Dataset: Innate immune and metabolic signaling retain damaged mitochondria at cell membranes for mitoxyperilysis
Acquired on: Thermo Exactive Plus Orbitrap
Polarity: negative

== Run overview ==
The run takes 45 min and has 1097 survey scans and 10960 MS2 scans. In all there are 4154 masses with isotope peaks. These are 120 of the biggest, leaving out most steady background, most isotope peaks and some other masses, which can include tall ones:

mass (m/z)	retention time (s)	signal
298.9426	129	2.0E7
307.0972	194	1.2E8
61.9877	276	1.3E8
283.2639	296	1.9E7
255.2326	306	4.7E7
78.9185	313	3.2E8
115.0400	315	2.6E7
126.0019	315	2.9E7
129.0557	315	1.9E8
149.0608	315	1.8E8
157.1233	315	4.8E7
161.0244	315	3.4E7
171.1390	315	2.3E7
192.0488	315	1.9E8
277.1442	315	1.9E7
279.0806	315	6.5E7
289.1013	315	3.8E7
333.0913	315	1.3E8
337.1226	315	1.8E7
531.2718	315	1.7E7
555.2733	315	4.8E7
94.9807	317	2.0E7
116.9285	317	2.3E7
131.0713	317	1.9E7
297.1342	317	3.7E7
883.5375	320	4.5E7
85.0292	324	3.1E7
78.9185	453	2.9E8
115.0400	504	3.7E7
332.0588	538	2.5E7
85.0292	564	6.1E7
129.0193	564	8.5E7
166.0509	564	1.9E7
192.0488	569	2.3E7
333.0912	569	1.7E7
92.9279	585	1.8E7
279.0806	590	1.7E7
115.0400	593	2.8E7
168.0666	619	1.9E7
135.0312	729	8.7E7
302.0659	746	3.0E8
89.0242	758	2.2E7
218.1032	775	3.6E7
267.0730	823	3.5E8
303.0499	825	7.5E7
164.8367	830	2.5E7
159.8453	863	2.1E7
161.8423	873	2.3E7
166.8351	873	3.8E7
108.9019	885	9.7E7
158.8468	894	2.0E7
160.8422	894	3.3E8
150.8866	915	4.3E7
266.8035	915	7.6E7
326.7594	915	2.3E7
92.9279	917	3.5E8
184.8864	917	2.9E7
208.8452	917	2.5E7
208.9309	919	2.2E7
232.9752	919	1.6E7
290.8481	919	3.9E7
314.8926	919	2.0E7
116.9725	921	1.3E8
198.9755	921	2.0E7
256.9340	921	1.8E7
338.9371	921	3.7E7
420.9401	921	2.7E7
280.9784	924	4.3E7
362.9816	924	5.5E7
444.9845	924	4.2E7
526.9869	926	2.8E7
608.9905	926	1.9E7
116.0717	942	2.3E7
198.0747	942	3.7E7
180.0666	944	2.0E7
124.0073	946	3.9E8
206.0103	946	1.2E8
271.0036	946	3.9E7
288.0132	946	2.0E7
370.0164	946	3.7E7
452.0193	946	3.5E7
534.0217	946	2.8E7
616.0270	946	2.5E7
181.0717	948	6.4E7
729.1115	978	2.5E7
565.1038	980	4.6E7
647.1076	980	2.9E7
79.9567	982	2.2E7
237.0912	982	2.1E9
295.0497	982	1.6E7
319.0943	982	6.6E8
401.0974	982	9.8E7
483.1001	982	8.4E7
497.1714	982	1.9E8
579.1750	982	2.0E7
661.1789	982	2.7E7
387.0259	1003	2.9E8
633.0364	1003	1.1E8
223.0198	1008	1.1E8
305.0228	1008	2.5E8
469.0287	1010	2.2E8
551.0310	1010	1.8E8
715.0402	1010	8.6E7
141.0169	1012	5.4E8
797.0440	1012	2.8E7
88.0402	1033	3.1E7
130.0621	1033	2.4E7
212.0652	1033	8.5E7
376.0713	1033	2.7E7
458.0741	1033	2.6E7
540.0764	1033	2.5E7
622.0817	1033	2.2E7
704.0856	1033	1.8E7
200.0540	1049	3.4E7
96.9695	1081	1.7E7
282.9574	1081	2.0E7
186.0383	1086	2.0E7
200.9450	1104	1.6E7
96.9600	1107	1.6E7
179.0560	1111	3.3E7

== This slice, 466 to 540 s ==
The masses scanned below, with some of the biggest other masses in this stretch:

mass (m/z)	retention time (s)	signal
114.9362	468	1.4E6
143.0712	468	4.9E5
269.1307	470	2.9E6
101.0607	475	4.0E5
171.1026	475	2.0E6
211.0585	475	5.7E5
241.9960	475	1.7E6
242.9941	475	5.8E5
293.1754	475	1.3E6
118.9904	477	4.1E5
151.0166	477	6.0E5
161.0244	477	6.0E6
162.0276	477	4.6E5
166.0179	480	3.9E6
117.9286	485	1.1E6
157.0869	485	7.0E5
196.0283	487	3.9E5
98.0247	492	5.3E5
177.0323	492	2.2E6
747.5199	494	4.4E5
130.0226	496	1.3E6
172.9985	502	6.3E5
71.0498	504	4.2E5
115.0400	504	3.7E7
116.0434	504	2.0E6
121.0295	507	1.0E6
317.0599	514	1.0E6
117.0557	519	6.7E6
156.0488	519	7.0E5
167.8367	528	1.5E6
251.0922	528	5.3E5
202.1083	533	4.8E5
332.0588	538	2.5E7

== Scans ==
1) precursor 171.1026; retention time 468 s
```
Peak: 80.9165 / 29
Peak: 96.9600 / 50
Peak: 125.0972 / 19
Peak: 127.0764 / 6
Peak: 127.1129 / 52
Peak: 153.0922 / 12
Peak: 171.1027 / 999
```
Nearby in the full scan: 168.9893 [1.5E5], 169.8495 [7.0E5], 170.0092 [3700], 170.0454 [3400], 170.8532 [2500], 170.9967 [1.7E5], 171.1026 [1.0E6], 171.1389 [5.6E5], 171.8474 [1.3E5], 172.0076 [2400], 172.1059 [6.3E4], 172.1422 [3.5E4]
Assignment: Ion formula C9H15O3-; adduct and structure open.
Annotated peaks:
  125.0972 = C8H13O-
  127.0764 = C7H11O2-
  127.1129 = C8H15O-
  153.0922 = C9H13O2-
  171.1027 = C9H15O3- (precursor)

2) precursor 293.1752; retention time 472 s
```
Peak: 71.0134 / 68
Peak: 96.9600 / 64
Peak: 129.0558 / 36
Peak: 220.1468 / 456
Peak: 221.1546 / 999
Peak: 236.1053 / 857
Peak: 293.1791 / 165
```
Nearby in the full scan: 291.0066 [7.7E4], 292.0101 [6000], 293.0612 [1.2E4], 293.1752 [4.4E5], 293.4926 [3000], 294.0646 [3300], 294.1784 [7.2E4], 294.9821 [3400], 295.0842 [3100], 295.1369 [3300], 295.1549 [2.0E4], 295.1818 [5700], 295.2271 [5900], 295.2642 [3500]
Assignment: Ion C17H25O4-, likely [M-H]- of C17H26O4; structure open.
Ranked candidates for C17H26O4 [M-H]-:
  CC(C)(C)C1=CC(O)(CCC(=O)O)C=C(C(C)(C)C)C1=O 37%
  CCOC(=O)C1=CC(O)(C(C)(C)C)C(=O)C(C(C)(C)C)=C1 4%
  (3,5-ditert-butyl-4-hydroxyphenyl) 3-hydroxypropanoate, CC(C)(C)c1cc(OC(=O)CCO)cc(C(C)(C)C)c1O 4%
  not listed 55%
Annotated peaks:
  71.0134 = C3H3O2-
  220.1468 = C14H20O2-•
  221.1546 = C14H21O2-
  236.1053 = C13H16O4-•
  293.1791 = C17H25O4- (precursor)

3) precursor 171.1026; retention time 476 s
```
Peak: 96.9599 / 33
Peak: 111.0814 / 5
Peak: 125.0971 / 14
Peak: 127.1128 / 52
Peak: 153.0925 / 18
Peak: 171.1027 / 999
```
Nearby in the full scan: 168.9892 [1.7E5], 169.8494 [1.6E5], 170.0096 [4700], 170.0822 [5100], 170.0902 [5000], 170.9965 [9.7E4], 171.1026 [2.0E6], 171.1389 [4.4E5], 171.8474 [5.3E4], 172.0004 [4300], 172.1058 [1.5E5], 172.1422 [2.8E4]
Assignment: Ion formula C9H15O3-; adduct and structure open.
Annotated peaks:
  111.0814 = C7H11O-
  125.0971 = C8H13O-
  127.1128 = C8H15O-
  153.0925 = C9H13O2-
  171.1027 = C9H15O3- (precursor)

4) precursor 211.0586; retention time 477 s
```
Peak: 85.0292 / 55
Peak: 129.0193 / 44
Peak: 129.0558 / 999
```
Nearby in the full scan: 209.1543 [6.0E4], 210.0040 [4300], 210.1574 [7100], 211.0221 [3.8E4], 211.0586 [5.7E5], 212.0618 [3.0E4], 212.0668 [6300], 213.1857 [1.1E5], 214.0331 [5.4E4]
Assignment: Best ion formula, uncertain: C8H12NaO5-. This ion alone may not settle the call.
Annotated peaks:
  85.0292 = C4H5O2-
  129.0193 = C5H5O4-
  129.0558 = C6H9O3-

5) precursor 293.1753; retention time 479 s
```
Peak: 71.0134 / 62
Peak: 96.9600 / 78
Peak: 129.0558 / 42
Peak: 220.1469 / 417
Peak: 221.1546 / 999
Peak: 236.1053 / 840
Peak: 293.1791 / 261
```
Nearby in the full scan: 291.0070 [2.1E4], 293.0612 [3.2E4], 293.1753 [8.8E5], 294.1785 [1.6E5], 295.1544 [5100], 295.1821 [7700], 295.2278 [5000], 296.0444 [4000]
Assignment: Ion C17H25O4-, likely [M-H]- of C17H26O4; structure open.
Ranked candidates for C17H26O4 [M-H]-:
  CC(C)(C)C1=CC(O)(CCC(=O)O)C=C(C(C)(C)C)C1=O 37%
  CCOC(=O)C1=CC(O)(C(C)(C)C)C(=O)C(C(C)(C)C)=C1 4%
  (3,5-ditert-butyl-4-hydroxyphenyl) 3-hydroxypropanoate, CC(C)(C)c1cc(OC(=O)CCO)cc(C(C)(C)C)c1O 4%
  not listed 55%
Annotated peaks:
  71.0134 = C3H3O2-
  129.0558 = C6H9O3-
  220.1469 = C14H20O2-•
  221.1546 = C14H21O2-
  236.1053 = C13H16O4-•
  293.1791 = C17H25O4- (precursor)

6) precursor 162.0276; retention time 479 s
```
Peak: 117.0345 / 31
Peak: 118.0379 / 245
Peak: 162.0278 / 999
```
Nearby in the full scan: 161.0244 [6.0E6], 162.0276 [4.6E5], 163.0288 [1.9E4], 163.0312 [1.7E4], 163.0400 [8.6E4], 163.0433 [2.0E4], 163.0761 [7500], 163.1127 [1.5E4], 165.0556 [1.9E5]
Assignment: Ion formula C9H5O3-; adduct and structure open. The selected precursor is its M+1 isotope peak.

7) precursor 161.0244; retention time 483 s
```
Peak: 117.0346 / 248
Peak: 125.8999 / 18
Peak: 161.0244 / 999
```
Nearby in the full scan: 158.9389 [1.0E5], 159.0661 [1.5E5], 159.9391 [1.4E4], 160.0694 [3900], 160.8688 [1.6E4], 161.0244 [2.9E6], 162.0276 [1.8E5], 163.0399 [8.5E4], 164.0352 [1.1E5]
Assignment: [M-H]- of C9H6O3; best candidate, uncertain: 4-Hydroxycoumarin, O=c1cc(O)c2ccccc2o1. Likely class: Coumarins and derivatives.
Ranked candidates for C9H6O3 [M-H]-:
  4-Hydroxycoumarin, O=c1cc(O)c2ccccc2o1 53%
  not listed 47%
Annotated peaks:
  117.0346 = C8H5O-
  161.0244 = C9H5O3- (precursor)

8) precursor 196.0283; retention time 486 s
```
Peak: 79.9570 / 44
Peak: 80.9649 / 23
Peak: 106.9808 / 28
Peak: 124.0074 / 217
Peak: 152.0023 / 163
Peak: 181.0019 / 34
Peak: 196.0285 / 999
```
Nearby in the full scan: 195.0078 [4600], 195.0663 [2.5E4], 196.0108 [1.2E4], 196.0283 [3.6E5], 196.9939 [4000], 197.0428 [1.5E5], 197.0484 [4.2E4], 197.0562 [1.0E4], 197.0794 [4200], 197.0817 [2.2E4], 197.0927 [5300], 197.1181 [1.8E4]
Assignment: Ion C5H10NO5S-, likely [M-H]- of C5H11NO5S; structure open. Likely class: Organic sulfonic acids and derivatives.
Ranked candidates for C5H11NO5S [M-H]-:
  2-(2-hydroxypropanoylamino)ethanesulfonic acid, CC(O)C(=O)NCCS(=O)(=O)O (in silico) 23%
  not listed 77%
Annotated peaks:
  80.9649 = HO3S-
  106.9808 = C2H3O3S-
  124.0074 = C2H6NO3S-
  152.0023 = C3H6NO4S-
  196.0285 = C5H10NO5S- (precursor)

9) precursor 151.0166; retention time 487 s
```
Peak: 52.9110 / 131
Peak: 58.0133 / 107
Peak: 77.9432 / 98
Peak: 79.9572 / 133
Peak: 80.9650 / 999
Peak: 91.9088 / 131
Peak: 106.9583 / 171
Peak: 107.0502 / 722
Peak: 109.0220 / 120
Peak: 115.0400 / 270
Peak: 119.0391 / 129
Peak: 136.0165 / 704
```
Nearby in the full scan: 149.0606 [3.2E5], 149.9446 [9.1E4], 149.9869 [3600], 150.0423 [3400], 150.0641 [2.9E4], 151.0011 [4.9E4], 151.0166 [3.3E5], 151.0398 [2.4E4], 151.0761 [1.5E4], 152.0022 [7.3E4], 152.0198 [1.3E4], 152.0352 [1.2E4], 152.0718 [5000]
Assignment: Reads as inorganic or metal-containing ion. This scan alone may not settle the call.

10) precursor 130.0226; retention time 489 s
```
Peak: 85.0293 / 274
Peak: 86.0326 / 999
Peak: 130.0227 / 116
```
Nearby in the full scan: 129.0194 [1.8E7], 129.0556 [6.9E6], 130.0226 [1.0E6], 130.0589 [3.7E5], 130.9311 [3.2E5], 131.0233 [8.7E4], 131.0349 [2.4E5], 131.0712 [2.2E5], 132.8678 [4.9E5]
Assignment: Ion formula C5H5O4-; adduct and structure open. The selected precursor is its M+1 isotope peak.

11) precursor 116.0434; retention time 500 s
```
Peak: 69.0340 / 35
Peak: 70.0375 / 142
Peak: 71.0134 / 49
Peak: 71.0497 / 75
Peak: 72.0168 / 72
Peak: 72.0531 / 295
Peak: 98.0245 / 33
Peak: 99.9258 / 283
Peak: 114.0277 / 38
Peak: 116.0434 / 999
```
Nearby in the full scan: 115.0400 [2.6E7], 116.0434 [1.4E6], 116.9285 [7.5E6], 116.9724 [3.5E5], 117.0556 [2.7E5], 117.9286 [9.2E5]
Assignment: Ion formula C5H7O3-; adduct and structure open. The selected precursor is its M+1 isotope peak.

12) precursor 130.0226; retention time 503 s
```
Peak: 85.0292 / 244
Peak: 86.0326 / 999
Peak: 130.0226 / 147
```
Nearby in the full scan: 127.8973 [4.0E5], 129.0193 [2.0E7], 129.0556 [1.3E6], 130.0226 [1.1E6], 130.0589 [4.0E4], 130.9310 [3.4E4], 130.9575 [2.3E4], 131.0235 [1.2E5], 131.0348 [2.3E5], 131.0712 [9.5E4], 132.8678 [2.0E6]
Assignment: Ion formula C5H5O4-; adduct and structure open. The selected precursor is its M+1 isotope peak.

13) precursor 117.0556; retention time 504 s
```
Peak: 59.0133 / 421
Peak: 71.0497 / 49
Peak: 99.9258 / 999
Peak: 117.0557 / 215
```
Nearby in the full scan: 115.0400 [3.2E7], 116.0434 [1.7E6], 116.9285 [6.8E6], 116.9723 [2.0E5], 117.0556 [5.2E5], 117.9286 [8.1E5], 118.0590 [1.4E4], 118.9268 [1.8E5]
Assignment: Ion formula C5H9O3-; adduct and structure open. The spectrum may be mixed.

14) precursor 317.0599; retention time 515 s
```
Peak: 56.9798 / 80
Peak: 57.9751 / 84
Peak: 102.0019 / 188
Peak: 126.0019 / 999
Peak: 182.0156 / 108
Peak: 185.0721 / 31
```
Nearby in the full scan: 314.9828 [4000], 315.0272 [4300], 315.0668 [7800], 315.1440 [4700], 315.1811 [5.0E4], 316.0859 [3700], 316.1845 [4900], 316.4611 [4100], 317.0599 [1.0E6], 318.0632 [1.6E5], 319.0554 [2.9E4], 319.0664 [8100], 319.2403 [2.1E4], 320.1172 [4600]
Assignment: Ion C15H13N2O4S-, likely [M-H]- of C15H14N2O4S; structure open. Likely class: Carboxylic acids and derivatives.
Annotated peaks:
  56.9798 = C2HS-
  57.9751 = CNS-
  102.0019 = C3H4NOS-
  126.0019 = C5H4NOS-
  182.0156 = C7H6N2O2S-•

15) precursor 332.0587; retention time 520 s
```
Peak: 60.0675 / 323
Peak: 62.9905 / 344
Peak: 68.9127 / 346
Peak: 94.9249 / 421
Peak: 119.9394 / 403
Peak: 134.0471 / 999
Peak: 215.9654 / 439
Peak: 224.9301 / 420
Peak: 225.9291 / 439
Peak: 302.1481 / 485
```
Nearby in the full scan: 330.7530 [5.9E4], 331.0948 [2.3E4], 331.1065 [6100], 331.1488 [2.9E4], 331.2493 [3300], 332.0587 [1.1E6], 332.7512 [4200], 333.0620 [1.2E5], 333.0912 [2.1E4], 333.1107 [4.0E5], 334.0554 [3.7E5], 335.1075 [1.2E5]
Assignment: [M+Cl]- of C11H15N5O3S; best candidate, uncertain: 5'-methylthioadenosine, CSCC1OC(n2cnc3c(N)ncnc32)C(O)C1O. Some main peaks are unassigned, so the spectrum may be mixed.

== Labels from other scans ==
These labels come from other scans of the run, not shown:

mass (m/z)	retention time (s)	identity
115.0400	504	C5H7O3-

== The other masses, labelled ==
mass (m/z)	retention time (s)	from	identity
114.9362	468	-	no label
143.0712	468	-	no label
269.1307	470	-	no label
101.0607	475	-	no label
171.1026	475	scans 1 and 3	C9H15O3-
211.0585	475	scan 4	tentatively C8H12NaO5-
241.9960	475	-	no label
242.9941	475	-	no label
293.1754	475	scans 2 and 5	probably C17H26O4 [M-H]-
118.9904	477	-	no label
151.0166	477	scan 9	probably an inorganic or metal-containing ion
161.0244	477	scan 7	tentatively 4-Hydroxycoumarin, C9H6O3 [M-H]-
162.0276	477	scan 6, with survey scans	probably an isotope peak of 161.0244
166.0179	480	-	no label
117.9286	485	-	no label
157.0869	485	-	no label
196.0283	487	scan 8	probably C5H11NO5S [M-H]-
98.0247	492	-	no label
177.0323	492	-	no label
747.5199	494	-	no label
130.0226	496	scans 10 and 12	perhaps an isotope peak of C5H5O4-
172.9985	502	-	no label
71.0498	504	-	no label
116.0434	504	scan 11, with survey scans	probably an isotope peak of 115.0400
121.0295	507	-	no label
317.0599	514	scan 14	probably C15H14N2O4S [M-H]-
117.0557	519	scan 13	probably C5H9O3- (the spectrum may be mixed)
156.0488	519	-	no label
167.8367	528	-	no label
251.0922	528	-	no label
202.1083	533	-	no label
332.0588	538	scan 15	tentatively 5'-methylthioadenosine, C11H15N5O3S [M+Cl]- (the spectrum may be mixed)